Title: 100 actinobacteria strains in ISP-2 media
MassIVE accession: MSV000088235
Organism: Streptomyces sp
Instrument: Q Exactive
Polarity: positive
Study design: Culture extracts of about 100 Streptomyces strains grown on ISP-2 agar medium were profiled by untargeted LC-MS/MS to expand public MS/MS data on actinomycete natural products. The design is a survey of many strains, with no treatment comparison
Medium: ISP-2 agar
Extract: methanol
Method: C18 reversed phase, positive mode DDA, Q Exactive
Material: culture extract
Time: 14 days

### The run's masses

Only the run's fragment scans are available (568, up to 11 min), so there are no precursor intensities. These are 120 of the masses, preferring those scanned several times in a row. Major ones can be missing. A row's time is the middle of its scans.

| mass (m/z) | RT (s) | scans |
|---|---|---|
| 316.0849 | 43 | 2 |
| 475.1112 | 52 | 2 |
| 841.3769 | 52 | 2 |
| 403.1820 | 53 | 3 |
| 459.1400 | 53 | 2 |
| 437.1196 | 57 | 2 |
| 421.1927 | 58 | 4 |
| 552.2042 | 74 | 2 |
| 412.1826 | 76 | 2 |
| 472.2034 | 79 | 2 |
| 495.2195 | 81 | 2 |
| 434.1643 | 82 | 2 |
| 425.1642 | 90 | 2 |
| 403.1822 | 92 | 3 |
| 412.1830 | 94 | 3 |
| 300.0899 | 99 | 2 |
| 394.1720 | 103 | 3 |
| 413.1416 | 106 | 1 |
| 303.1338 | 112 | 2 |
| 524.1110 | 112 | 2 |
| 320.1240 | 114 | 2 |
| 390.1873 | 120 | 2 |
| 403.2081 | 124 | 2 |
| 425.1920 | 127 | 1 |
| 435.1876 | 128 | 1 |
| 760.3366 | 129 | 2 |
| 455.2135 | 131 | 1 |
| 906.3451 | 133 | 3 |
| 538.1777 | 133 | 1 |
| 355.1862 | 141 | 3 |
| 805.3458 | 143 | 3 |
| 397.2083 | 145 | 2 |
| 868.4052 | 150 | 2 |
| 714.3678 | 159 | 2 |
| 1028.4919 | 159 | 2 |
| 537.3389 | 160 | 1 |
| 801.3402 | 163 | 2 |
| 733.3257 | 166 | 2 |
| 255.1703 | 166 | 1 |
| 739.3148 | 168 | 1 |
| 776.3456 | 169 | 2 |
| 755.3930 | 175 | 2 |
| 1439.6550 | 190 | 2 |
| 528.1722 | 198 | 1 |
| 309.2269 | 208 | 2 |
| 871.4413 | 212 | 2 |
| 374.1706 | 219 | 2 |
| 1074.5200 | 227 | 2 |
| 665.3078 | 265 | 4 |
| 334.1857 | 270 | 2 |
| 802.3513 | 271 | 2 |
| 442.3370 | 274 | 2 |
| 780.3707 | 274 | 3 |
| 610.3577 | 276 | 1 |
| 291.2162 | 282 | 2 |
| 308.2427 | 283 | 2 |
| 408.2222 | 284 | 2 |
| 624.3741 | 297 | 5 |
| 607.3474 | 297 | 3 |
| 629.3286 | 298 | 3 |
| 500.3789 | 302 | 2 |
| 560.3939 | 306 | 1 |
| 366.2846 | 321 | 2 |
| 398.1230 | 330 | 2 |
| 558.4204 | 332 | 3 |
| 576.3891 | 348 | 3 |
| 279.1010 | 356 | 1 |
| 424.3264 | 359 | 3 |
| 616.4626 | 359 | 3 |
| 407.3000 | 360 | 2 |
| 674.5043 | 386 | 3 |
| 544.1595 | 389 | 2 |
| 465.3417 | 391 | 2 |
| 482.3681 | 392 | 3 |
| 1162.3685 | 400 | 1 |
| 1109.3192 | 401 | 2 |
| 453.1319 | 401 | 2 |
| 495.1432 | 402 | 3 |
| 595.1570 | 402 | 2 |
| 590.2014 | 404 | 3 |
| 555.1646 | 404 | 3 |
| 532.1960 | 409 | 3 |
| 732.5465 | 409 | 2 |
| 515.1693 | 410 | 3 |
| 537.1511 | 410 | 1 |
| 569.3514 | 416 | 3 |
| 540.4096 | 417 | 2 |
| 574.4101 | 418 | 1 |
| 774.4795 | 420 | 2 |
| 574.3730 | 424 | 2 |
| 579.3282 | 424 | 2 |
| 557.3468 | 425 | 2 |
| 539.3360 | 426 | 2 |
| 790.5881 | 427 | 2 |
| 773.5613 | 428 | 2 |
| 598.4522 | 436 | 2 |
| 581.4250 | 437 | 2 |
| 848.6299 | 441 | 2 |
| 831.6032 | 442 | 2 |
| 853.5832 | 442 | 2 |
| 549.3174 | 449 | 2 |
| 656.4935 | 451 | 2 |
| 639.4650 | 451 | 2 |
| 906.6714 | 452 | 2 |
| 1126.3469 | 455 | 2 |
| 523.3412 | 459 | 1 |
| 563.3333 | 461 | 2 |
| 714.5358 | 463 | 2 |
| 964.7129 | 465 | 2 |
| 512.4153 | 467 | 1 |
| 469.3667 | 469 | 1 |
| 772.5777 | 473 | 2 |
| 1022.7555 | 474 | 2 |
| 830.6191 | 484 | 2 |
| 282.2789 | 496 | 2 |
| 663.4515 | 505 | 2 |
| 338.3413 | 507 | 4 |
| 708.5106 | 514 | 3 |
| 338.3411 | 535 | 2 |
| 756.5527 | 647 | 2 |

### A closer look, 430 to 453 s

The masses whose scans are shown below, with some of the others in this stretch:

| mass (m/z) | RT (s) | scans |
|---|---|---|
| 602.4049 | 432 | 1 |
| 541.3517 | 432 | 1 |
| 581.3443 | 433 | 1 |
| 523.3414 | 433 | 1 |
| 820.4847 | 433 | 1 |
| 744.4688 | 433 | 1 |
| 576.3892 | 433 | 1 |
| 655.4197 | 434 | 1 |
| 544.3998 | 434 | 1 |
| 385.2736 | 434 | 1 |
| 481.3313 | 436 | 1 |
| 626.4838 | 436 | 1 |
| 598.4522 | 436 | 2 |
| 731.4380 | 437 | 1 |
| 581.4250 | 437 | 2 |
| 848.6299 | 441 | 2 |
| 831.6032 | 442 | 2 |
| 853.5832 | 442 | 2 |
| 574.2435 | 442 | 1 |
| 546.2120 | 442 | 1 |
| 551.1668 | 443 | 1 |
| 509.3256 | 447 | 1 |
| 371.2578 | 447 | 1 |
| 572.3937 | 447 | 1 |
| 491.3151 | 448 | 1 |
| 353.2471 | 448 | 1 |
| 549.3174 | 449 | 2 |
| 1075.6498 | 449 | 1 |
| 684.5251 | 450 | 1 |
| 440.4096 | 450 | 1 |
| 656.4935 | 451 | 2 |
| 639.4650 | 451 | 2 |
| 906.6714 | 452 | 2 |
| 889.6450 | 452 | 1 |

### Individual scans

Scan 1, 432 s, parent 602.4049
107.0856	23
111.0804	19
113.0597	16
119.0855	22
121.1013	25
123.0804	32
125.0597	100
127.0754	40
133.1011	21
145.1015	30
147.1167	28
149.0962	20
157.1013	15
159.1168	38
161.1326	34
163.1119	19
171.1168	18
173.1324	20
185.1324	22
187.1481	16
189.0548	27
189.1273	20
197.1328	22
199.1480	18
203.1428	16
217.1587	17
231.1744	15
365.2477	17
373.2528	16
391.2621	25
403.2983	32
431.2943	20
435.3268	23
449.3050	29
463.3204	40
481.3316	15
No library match. No formula scored well. Fragments with one fitting formula: 173.1324 C13H17+, 171.1168 C13H15+, 163.1119 C11H15O+, 161.1326 C12H17+, 159.1168 C12H15+, 157.1013 C12H13+, 149.0962 C10H13O+, 147.1167 C11H15+, 145.1015 C11H13+, 133.1011 C10H13+, 127.0754 C7H11O2+, 125.0597 C7H9O2+, 121.1013 C9H13+, 119.0855 C9H11+, 107.0856 C8H11+.

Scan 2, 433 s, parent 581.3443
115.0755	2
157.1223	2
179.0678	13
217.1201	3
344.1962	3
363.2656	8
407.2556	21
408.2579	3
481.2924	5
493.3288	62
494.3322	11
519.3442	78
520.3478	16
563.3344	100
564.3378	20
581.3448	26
C33H50NaO7+; most likely C33H50O7 as [M+Na]+. No structure assigned. Estimated probability 0.99.
Peaks:
- m/z 179.0678 C8H12NaO3+
- m/z 363.2656 C24H36NaO+
- m/z 407.2556 C25H36NaO3+ (loss of C8H14O4)
- m/z 519.3442 C32H48NaO4+ (loss of CH2O3)
- m/z 563.3344 C33H48NaO6+ (loss of H2O)
- m/z 581.3448 C33H50NaO7+ (precursor)

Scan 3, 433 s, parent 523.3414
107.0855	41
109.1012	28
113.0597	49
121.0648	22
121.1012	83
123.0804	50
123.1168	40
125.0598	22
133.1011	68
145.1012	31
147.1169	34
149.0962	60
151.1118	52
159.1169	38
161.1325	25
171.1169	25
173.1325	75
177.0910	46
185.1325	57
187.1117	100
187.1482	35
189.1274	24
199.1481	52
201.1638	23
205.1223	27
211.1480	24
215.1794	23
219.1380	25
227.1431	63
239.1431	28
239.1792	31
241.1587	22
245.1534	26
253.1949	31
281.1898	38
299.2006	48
Tentatively Leptomycin, CCC(C=CC1OC(=O)C=CC1C)=CC(C)CC=CC(C)=CC(C)C(=O)C(C)C(O)C(C)CC(C)=CC(=O)O or a related isomer (C33H48O6, [M+H-H2O]+). Estimated probability 0.52.
Peaks:
- m/z 107.0855 C8H11+
- m/z 109.1012 C8H13+
- m/z 113.0597 C6H9O2+
- m/z 121.0648 C8H9O+
- m/z 121.1012 C9H13+
- m/z 123.1168 C9H15+
- m/z 125.0598 C7H9O2+
- m/z 133.1011 C10H13+
- m/z 145.1012 C11H13+
- m/z 147.1169 C11H15+
- m/z 149.0962 C10H13O+
- m/z 151.1118 C10H15O+
- m/z 159.1169 C12H15+
- m/z 161.1325 C12H17+
- m/z 171.1169 C13H15+
- m/z 173.1325 C13H17+
- m/z 177.0910 C11H13O2+
- m/z 185.1325 C14H17+
- m/z 187.1117 C13H15O+
- m/z 187.1482 C14H19+
- m/z 189.1274 C13H17O+
- m/z 199.1481 C15H19+
- m/z 201.1638 C15H21+
- m/z 205.1223 C13H17O2+
- m/z 211.1480 C16H19+
- m/z 215.1794 C16H23+
- m/z 219.1380 C14H19O2+
- m/z 227.1431 C16H19O+
- m/z 239.1431 C17H19O+
- m/z 239.1792 C18H23+
- m/z 241.1587 C17H21O+
- m/z 245.1534 C16H21O2+
- m/z 253.1949 C19H25+
- m/z 281.1898 C20H25O+
- m/z 299.2006 C20H27O2+
Structure candidates for C33H48O6 [M+H-H2O]+, most likely first:
- Leptomycin, CCC(C=CC1OC(=O)C=CC1C)=CC(C)CC=CC(C)=CC(C)C(=O)C(C)C(O)C(C)CC(C)=CC(=O)O, p=0.13
- none of these, p=0.87

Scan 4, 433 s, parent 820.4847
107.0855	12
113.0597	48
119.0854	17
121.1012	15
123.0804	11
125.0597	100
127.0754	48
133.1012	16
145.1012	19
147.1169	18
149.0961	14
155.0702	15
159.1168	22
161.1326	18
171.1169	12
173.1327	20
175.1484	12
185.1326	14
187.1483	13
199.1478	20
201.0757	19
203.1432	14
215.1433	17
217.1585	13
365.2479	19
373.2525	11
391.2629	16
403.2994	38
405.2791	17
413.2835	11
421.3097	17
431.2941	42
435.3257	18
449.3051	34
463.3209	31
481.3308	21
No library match. No formula scored well. Fragments with one fitting formula: 173.1327 C13H17+, 171.1169 C13H15+, 161.1326 C12H17+, 159.1168 C12H15+, 147.1169 C11H15+, 145.1012 C11H13+, 133.1012 C10H13+, 127.0754 C7H11O2+, 121.1012 C9H13+, 119.0854 C9H11+, 107.0855 C8H11+.

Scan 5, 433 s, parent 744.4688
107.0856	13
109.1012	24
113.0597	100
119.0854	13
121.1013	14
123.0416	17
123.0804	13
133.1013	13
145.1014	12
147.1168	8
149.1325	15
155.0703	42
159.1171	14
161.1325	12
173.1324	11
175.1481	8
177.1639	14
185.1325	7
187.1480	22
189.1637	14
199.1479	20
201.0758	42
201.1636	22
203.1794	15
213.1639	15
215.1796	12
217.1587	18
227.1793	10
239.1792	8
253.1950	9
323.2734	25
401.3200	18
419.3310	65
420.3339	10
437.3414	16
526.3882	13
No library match. Tentative formulas, best first: C42H66NO10+, score 0.53. Top candidate: [M+H]+ of C42H65NO10. Assuming C42H66NO10+: peaks explained: 526.3882 C33H52NO4+, 437.3414 C30H45O2+, 419.3310 C30H43O+, 401.3200 C30H41+, 323.2734 C24H35+, 253.1950 C19H25+, 239.1792 C18H23+, 227.1793 C17H23+, 217.1587 C15H21O+, 215.1796 C16H23+, 213.1639 C16H21+, 203.1794 C15H23+, 201.1636 C15H21+, 201.0758 C9H13O5+, 199.1479 C15H19+, 189.1637 C14H21+, 187.1480 C14H19+, 185.1325 C14H17+, 177.1639 C13H21+, 175.1481 C13H19+, 173.1324 C13H17+, 161.1325 C12H17+, 159.1171 C12H15+, 155.0703 C8H11O3+, 149.1325 C11H17+, 147.1168 C11H15+, 145.1014 C11H13+, 133.1013 C10H13+, 121.1013 C9H13+, 119.0854 C9H11+, 113.0597 C6H9O2+, 109.1012 C8H13+, 107.0856 C8H11+.

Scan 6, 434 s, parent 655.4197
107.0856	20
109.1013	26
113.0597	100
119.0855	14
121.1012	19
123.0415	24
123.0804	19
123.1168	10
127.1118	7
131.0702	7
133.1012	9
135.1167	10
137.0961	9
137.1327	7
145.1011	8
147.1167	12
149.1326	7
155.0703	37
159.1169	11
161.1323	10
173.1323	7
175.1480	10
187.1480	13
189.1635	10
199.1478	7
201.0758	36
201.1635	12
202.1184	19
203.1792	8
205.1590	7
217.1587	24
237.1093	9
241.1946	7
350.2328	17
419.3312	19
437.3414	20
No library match. No formula scored well. Fragments with one fitting formula: 173.1323 C13H17+, 161.1323 C12H17+, 159.1169 C12H15+, 149.1326 C11H17+, 147.1167 C11H15+, 145.1011 C11H13+, 137.1327 C10H17+, 135.1167 C10H15+, 133.1012 C10H13+, 127.1118 C8H15O+, 123.1168 C9H15+, 121.1012 C9H13+, 119.0855 C9H11+, 113.0597 C6H9O2+, 109.1013 C8H13+, 107.0856 C8H11+.

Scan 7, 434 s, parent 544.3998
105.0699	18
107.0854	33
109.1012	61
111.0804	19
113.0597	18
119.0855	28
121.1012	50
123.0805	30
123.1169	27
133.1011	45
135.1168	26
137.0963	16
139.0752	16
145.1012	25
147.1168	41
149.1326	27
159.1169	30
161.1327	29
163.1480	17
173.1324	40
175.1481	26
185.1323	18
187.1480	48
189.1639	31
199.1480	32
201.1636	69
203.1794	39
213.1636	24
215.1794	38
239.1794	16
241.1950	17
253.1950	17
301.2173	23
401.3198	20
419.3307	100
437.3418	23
Best ion formula, uncertain: C33H54NO5+. Estimated probability 0.87.
Peaks:
- m/z 105.0699 C8H9+
- m/z 107.0854 C8H11+
- m/z 109.1012 C8H13+
- m/z 111.0804 C7H11O+
- m/z 113.0597 C6H9O2+
- m/z 119.0855 C9H11+
- m/z 121.1012 C9H13+
- m/z 123.1169 C9H15+
- m/z 133.1011 C10H13+
- m/z 135.1168 C10H15+
- m/z 137.0963 C9H13O+
- m/z 139.0752 C8H11O2+
- m/z 145.1012 C11H13+
- m/z 147.1168 C11H15+
- m/z 149.1326 C11H17+
- m/z 159.1169 C12H15+
- m/z 161.1327 C12H17+
- m/z 163.1480 C12H19+
- m/z 173.1324 C13H17+
- m/z 175.1481 C13H19+
- m/z 185.1323 C14H17+
- m/z 187.1480 C14H19+
- m/z 189.1639 C14H21+
- m/z 199.1480 C15H19+
- m/z 201.1636 C15H21+
- m/z 203.1794 C15H23+
- m/z 213.1636 C16H21+
- m/z 215.1794 C16H23+
- m/z 239.1794 C18H23+
- m/z 241.1950 C18H25+
- m/z 253.1950 C19H25+
- m/z 301.2173 C20H29O2+
- m/z 401.3198 C30H41+
- m/z 419.3307 C30H43O+
- m/z 437.3418 C30H45O2+ (loss of C3H9NO3)

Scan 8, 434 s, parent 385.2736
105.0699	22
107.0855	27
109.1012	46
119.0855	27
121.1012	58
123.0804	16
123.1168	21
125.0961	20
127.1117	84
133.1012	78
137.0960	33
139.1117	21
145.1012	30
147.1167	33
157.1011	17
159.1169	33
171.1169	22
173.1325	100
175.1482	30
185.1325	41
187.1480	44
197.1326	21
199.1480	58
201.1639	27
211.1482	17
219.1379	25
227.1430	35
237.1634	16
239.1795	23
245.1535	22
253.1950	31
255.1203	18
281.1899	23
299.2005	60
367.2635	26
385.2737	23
Composition C25H37O3+; not identified further. Estimated probability 1.00.
Peaks:
- m/z 105.0699 C8H9+
- m/z 107.0855 C8H11+
- m/z 109.1012 C8H13+
- m/z 119.0855 C9H11+
- m/z 121.1012 C9H13+
- m/z 123.1168 C9H15+
- m/z 125.0961 C8H13O+
- m/z 127.1117 C8H15O+
- m/z 133.1012 C10H13+
- m/z 137.0960 C9H13O+
- m/z 139.1117 C9H15O+
- m/z 145.1012 C11H13+
- m/z 147.1167 C11H15+
- m/z 157.1011 C12H13+
- m/z 159.1169 C12H15+
- m/z 171.1169 C13H15+
- m/z 173.1325 C13H17+
- m/z 175.1482 C13H19+
- m/z 185.1325 C14H17+
- m/z 187.1480 C14H19+ (loss of C11H18O3)
- m/z 197.1326 C15H17+ (loss of C10H20O3)
- m/z 199.1480 C15H19+ (loss of C10H18O3)
- m/z 201.1639 C15H21+ (loss of C10H16O3)
- m/z 211.1482 C16H19+ (loss of C9H18O3)
- m/z 219.1379 C14H19O2+ (loss of C11H18O)
- m/z 227.1430 C16H19O+ (loss of C9H18O2)
- m/z 237.1634 C18H21+ (loss of C7H16O3)
- m/z 239.1795 C18H23+ (loss of C7H14O3)
- m/z 245.1535 C16H21O2+ (loss of C9H16O)
- m/z 253.1950 C19H25+ (loss of C6H12O3)
- m/z 281.1899 C20H25O+ (loss of C5H12O2)
- m/z 299.2005 C20H27O2+ (loss of C5H10O)
- m/z 367.2635 C25H35O2+ (loss of H2O)
- m/z 385.2737 C25H37O3+ (precursor)

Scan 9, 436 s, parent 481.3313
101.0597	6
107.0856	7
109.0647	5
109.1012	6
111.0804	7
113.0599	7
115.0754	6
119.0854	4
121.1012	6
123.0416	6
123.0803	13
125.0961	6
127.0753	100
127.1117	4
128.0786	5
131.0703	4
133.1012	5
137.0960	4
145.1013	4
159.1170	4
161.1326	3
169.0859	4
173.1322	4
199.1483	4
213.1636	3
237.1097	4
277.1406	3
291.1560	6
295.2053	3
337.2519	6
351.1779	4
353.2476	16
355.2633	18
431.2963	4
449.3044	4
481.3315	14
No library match. Tentative formulas, best first: C31H45O4+, score 0.69. Top candidate: [M+H]+ of C31H44O4. Assuming C31H45O4+: peaks explained: 449.3044 C30H41O3+, 431.2963 C30H39O2+, 355.2633 C24H35O2+, 353.2476 C24H33O2+, 337.2519 C24H33O+, 199.1483 C15H19+, 169.0859 C9H13O3+, 145.1013 C11H13+, 137.0960 C9H13O+, 133.1012 C10H13+, 127.1117 C8H15O+, 127.0753 C7H11O2+, 125.0961 C8H13O+, 121.1012 C9H13+, 115.0754 C6H11O2+, 113.0599 C6H9O2+, 111.0804 C7H11O+, 109.1012 C8H13+, 109.0647 C7H9O+, 107.0856 C8H11+, 101.0597 C5H9O2+.

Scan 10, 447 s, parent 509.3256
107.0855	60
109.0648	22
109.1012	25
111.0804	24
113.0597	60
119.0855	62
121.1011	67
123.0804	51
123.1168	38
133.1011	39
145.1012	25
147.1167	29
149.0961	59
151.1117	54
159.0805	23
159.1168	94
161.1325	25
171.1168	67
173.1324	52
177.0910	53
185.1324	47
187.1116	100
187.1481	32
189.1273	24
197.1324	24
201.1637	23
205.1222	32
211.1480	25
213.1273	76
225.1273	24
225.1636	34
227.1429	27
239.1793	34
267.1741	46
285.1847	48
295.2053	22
Composition C32H45O5+; not identified further. This ion alone may not settle the call. Estimated probability 0.91.
Peaks:
- m/z 107.0855 C8H11+
- m/z 109.0648 C7H9O+
- m/z 109.1012 C8H13+
- m/z 111.0804 C7H11O+
- m/z 113.0597 C6H9O2+
- m/z 119.0855 C9H11+
- m/z 121.1011 C9H13+
- m/z 123.1168 C9H15+
- m/z 133.1011 C10H13+
- m/z 145.1012 C11H13+
- m/z 147.1167 C11H15+
- m/z 149.0961 C10H13O+
- m/z 151.1117 C10H15O+
- m/z 159.0805 C11H11O+
- m/z 159.1168 C12H15+
- m/z 161.1325 C12H17+
- m/z 171.1168 C13H15+
- m/z 173.1324 C13H17+
- m/z 177.0910 C11H13O2+
- m/z 185.1324 C14H17+
- m/z 187.1116 C13H15O+
- m/z 187.1481 C14H19+
- m/z 189.1273 C13H17O+
- m/z 197.1324 C15H17+
- m/z 201.1637 C15H21+
- m/z 205.1222 C13H17O2+
- m/z 211.1480 C16H19+
- m/z 213.1273 C15H17O+
- m/z 225.1273 C16H17O+
- m/z 225.1636 C17H21+
- m/z 227.1429 C16H19O+
- m/z 239.1793 C18H23+
- m/z 267.1741 C19H23O+
- m/z 285.1847 C19H25O2+
- m/z 295.2053 C21H27O+

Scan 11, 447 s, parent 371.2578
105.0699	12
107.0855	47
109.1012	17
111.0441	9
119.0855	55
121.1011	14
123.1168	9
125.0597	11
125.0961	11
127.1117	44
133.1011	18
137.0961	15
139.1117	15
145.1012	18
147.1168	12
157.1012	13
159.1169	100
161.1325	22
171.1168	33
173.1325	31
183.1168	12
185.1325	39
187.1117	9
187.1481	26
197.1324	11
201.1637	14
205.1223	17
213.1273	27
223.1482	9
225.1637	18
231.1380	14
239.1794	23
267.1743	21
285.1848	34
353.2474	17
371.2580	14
Composition C24H35O3+; not identified further. Estimated probability 0.99.
Peaks:
- m/z 105.0699 C8H9+
- m/z 107.0855 C8H11+
- m/z 109.1012 C8H13+
- m/z 111.0441 C6H7O2+
- m/z 119.0855 C9H11+
- m/z 121.1011 C9H13+
- m/z 123.1168 C9H15+
- m/z 125.0597 C7H9O2+
- m/z 125.0961 C8H13O+
- m/z 127.1117 C8H15O+
- m/z 133.1011 C10H13+
- m/z 137.0961 C9H13O+
- m/z 139.1117 C9H15O+
- m/z 145.1012 C11H13+
- m/z 147.1168 C11H15+
- m/z 157.1012 C12H13+
- m/z 159.1169 C12H15+
- m/z 161.1325 C12H17+
- m/z 171.1168 C13H15+
- m/z 173.1325 C13H17+ (loss of C11H18O3)
- m/z 183.1168 C14H15+ (loss of C10H20O3)
- m/z 185.1325 C14H17+ (loss of C10H18O3)
- m/z 187.1117 C13H15O+ (loss of C11H20O2)
- m/z 187.1481 C14H19+ (loss of C10H16O3)
- m/z 197.1324 C15H17+ (loss of C9H18O3)
- m/z 201.1637 C15H21+ (loss of C9H14O3)
- m/z 205.1223 C13H17O2+ (loss of C11H18O)
- m/z 213.1273 C15H17O+ (loss of C9H18O2)
- m/z 223.1482 C17H19+ (loss of C7H16O3)
- m/z 225.1637 C17H21+ (loss of C7H14O3)
- m/z 231.1380 C15H19O2+ (loss of C9H16O)
- m/z 239.1794 C18H23+ (loss of C6H12O3)
- m/z 267.1743 C19H23O+ (loss of C5H12O2)
- m/z 285.1848 C19H25O2+ (loss of C5H10O)
- m/z 353.2474 C24H33O2+ (loss of H2O)
- m/z 371.2580 C24H35O3+ (precursor)

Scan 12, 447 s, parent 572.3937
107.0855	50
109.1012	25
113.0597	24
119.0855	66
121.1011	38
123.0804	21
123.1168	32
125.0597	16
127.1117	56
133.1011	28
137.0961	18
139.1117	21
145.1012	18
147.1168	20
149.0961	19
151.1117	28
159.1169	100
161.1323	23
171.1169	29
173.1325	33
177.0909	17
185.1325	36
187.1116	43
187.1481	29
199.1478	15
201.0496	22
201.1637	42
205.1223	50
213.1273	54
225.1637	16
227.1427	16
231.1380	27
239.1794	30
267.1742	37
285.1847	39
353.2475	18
Composition C34H54NO6+; not identified further. Estimated probability 1.00.
Peaks:
- m/z 107.0855 C8H11+
- m/z 109.1012 C8H13+
- m/z 113.0597 C6H9O2+
- m/z 119.0855 C9H11+
- m/z 121.1011 C9H13+
- m/z 123.1168 C9H15+
- m/z 125.0597 C7H9O2+
- m/z 127.1117 C8H15O+
- m/z 133.1011 C10H13+
- m/z 137.0961 C9H13O+
- m/z 139.1117 C9H15O+
- m/z 145.1012 C11H13+
- m/z 147.1168 C11H15+
- m/z 149.0961 C10H13O+
- m/z 151.1117 C10H15O+
- m/z 159.1169 C12H15+
- m/z 161.1323 C12H17+
- m/z 171.1169 C13H15+
- m/z 173.1325 C13H17+
- m/z 177.0909 C11H13O2+
- m/z 185.1325 C14H17+
- m/z 187.1116 C13H15O+
- m/z 187.1481 C14H19+
- m/z 199.1478 C15H19+
- m/z 201.1637 C15H21+
- m/z 205.1223 C13H17O2+
- m/z 213.1273 C15H17O+
- m/z 225.1637 C17H21+
- m/z 227.1427 C16H19O+
- m/z 231.1380 C15H19O2+
- m/z 239.1794 C18H23+
- m/z 267.1742 C19H23O+
- m/z 285.1847 C19H25O2+
- m/z 353.2475 C24H33O2+

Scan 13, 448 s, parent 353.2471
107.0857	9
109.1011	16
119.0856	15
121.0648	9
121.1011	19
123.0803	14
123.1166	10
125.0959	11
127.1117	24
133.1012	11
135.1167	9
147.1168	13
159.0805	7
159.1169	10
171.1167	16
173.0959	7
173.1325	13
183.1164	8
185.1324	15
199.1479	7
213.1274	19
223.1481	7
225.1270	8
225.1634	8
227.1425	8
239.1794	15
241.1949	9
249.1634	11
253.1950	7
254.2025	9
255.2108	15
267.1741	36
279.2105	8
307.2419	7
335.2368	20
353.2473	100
Composition C24H33O2+; not identified further. Estimated probability 1.00.
Peaks:
- m/z 107.0857 C8H11+
- m/z 109.1011 C8H13+
- m/z 119.0856 C9H11+
- m/z 121.0648 C8H9O+
- m/z 121.1011 C9H13+
- m/z 123.1166 C9H15+
- m/z 125.0959 C8H13O+
- m/z 127.1117 C8H15O+
- m/z 133.1012 C10H13+
- m/z 135.1167 C10H15+
- m/z 147.1168 C11H15+
- m/z 159.0805 C11H11O+ (loss of C13H22O)
- m/z 159.1169 C12H15+ (loss of C12H18O2)
- m/z 171.1167 C13H15+ (loss of C11H18O2)
- m/z 173.0959 C12H13O+ (loss of C12H20O)
- m/z 173.1325 C13H17+ (loss of C11H16O2)
- m/z 183.1164 C14H15+ (loss of C10H18O2)
- m/z 185.1324 C14H17+ (loss of C10H16O2)
- m/z 199.1479 C15H19+ (loss of C9H14O2)
- m/z 213.1274 C15H17O+ (loss of C9H16O)
- m/z 223.1481 C17H19+ (loss of C7H14O2)
- m/z 225.1270 C16H17O+ (loss of C8H16O)
- m/z 225.1634 C17H21+ (loss of C7H12O2)
- m/z 227.1425 C16H19O+ (loss of C8H14O)
- m/z 239.1794 C18H23+ (loss of C6H10O2)
- m/z 241.1949 C18H25+ (loss of C6H8O2)
- m/z 249.1634 C19H21+ (loss of C5H12O2)
- m/z 253.1950 C19H25+ (loss of C5H8O2)
- m/z 254.2025 C19H26+•
- m/z 255.2108 C19H27+ (loss of C5H6O2)
- m/z 267.1741 C19H23O+ (loss of C5H10O)
- m/z 279.2105 C21H27+ (loss of C3H6O2)
- m/z 307.2419 C23H31+ (loss of CH2O2)
- m/z 335.2368 C24H31O+ (loss of H2O)
- m/z 353.2473 C24H33O2+ (precursor)

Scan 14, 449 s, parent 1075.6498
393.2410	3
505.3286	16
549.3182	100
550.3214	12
Composition C64H92NaO12+; not identified further. This ion alone may not settle the call. Much of the strong signal is not assigned to this ion.

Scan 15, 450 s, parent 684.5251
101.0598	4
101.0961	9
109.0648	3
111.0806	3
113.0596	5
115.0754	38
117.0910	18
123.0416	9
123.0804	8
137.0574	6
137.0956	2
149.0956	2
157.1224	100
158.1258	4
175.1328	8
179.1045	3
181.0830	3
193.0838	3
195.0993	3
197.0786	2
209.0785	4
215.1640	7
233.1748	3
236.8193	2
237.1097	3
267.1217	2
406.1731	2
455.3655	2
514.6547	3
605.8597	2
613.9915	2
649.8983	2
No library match. No formula scored well. Fragments with one fitting formula: 157.1224 C9H17O2+, 117.0910 C6H13O2+, 115.0754 C6H11O2+.

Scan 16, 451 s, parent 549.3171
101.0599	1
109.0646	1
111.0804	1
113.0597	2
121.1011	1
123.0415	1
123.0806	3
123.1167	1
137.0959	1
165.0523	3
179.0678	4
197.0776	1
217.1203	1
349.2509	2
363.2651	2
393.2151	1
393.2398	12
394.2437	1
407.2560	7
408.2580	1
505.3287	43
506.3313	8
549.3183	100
C32H46NaO6+; most likely C32H46O6 as [M+Na]+. No structure assigned. Estimated probability 0.96.
Peaks:
- m/z 113.0597 C6H9O2+
- m/z 165.0523 C7H10NaO3+
- m/z 179.0678 C8H12NaO3+
- m/z 363.2651 C24H36NaO+ (loss of C8H10O5)
- m/z 393.2398 C24H34NaO3+ (loss of C8H12O3)
- m/z 505.3287 C31H46NaO4+ (loss of CO2)
- m/z 549.3183 C32H46NaO6+ (precursor)
Structure candidates for C32H46O6 [M+Na]+, most likely first:
- leptomycin A, CC(C=CC1OC(=O)C=CC1C)=CC(C)CC=CC(C)=CC(C)C(=O)C(C)C(O)C(C)CC(C)=CC(=O)O, p=0.15
- CCC(C=CC1CC=CC(=O)O1)=CC(C)CC=CC(C)=CC(C)C(=O)C(C)C(O)C(C)CC(C)=CC(=O)O, p=0.11
- CCC(C=CC1OC(=O)C=CC1C)=CCCC=CC(C)=CC(C)C(=O)C(C)C(O)C(C)CC(C)=CC(=O)O, p=0.04
- none of these, p=0.70

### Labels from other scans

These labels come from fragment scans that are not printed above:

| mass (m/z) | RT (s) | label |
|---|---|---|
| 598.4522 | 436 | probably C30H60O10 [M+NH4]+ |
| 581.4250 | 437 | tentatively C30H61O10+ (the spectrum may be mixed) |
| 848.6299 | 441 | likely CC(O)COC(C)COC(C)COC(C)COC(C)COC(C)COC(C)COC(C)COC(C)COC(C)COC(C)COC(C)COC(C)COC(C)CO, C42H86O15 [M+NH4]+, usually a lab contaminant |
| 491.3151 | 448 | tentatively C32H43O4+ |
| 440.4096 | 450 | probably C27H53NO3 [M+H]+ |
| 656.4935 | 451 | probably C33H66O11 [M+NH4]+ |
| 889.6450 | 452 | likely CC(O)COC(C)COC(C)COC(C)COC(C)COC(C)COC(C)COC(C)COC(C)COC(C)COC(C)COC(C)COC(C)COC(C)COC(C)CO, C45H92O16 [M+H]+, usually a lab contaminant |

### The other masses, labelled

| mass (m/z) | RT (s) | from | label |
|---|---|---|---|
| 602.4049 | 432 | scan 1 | unlabelled |
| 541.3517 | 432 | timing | probably [M+H]+ of the molecule that gives 523.3414 (tentatively Leptomycin or an isomer) |
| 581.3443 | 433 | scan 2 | probably C33H50O7 [M+Na]+ |
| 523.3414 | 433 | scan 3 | tentatively Leptomycin or an isomer, C33H48O6 [M+H-H2O]+ |
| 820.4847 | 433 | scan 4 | unlabelled |
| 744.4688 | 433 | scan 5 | unlabelled |
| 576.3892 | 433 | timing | probably [M+NH4]+ of the molecule that gives 581.3443 (C33H50O7) |
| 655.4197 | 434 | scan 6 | unlabelled |
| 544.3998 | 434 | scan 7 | tentatively C33H54NO5+ |
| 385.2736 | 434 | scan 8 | C25H37O3+ |
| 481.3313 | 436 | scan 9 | unlabelled |
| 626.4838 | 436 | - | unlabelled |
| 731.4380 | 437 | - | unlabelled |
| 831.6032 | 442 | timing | probably [M+H]+ of the molecule that gives 848.6299 (C42H86O15), usually a lab contaminant |
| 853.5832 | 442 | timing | probably [M+Na]+ of the molecule that gives 848.6299 (C42H86O15), usually a lab contaminant |
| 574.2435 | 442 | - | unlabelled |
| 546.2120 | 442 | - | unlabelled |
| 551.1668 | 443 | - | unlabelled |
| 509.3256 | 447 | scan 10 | probably C32H45O5+ |
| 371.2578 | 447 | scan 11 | C24H35O3+ |
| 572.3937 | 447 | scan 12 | C34H54NO6+ |
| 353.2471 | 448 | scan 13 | C24H33O2+ |
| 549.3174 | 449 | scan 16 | probably C32H46O6 [M+Na]+ |
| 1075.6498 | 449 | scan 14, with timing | probably [2M+Na]+ of the molecule that gives 549.3174 (C32H46O6) |
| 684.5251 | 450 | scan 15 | unlabelled |
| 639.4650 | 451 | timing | probably [M+H]+ of the molecule that gives 656.4935 (C33H66O11) |
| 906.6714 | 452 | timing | probably [M+NH4]+ of the molecule that gives 889.6450 (C45H92O16), usually a lab contaminant |

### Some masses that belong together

- At 433 s, 2 masses probably come from one molecule, C33H50O7: 581.3443 [M+Na]+ and 576.3892 [M+NH4]+.
- At 433 s, 2 masses probably come from one molecule, tentatively Leptomycin or an isomer (C33H48O6): 523.3414 [M+H-H2O]+ and 541.3517 [M+H]+.
- At 441 s, 3 masses probably come from one molecule, likely CC(O)COC(C)COC(C)COC(C)COC(C)COC(C)COC(C)COC(C)COC(C)COC(C)COC(C)COC(C)COC(C)COC(C)CO (C42H86O15), usually a lab contaminant: 848.6299 [M+NH4]+, 831.6032 [M+H]+ and 853.5832 [M+Na]+.
- At 449 s, 2 masses probably come from one molecule, C32H46O6: 549.3174 [M+Na]+ and 1075.6498 [2M+Na]+.
- At 451 s, 2 masses probably come from one molecule, C33H66O11: 656.4935 [M+NH4]+ and 639.4650 [M+H]+.
- At 452 s, 2 masses probably come from one molecule, likely CC(O)COC(C)COC(C)COC(C)COC(C)COC(C)COC(C)COC(C)COC(C)COC(C)COC(C)COC(C)COC(C)COC(C)COC(C)CO (C45H92O16), usually a lab contaminant: 889.6450 [M+H]+ and 906.6714 [M+NH4]+.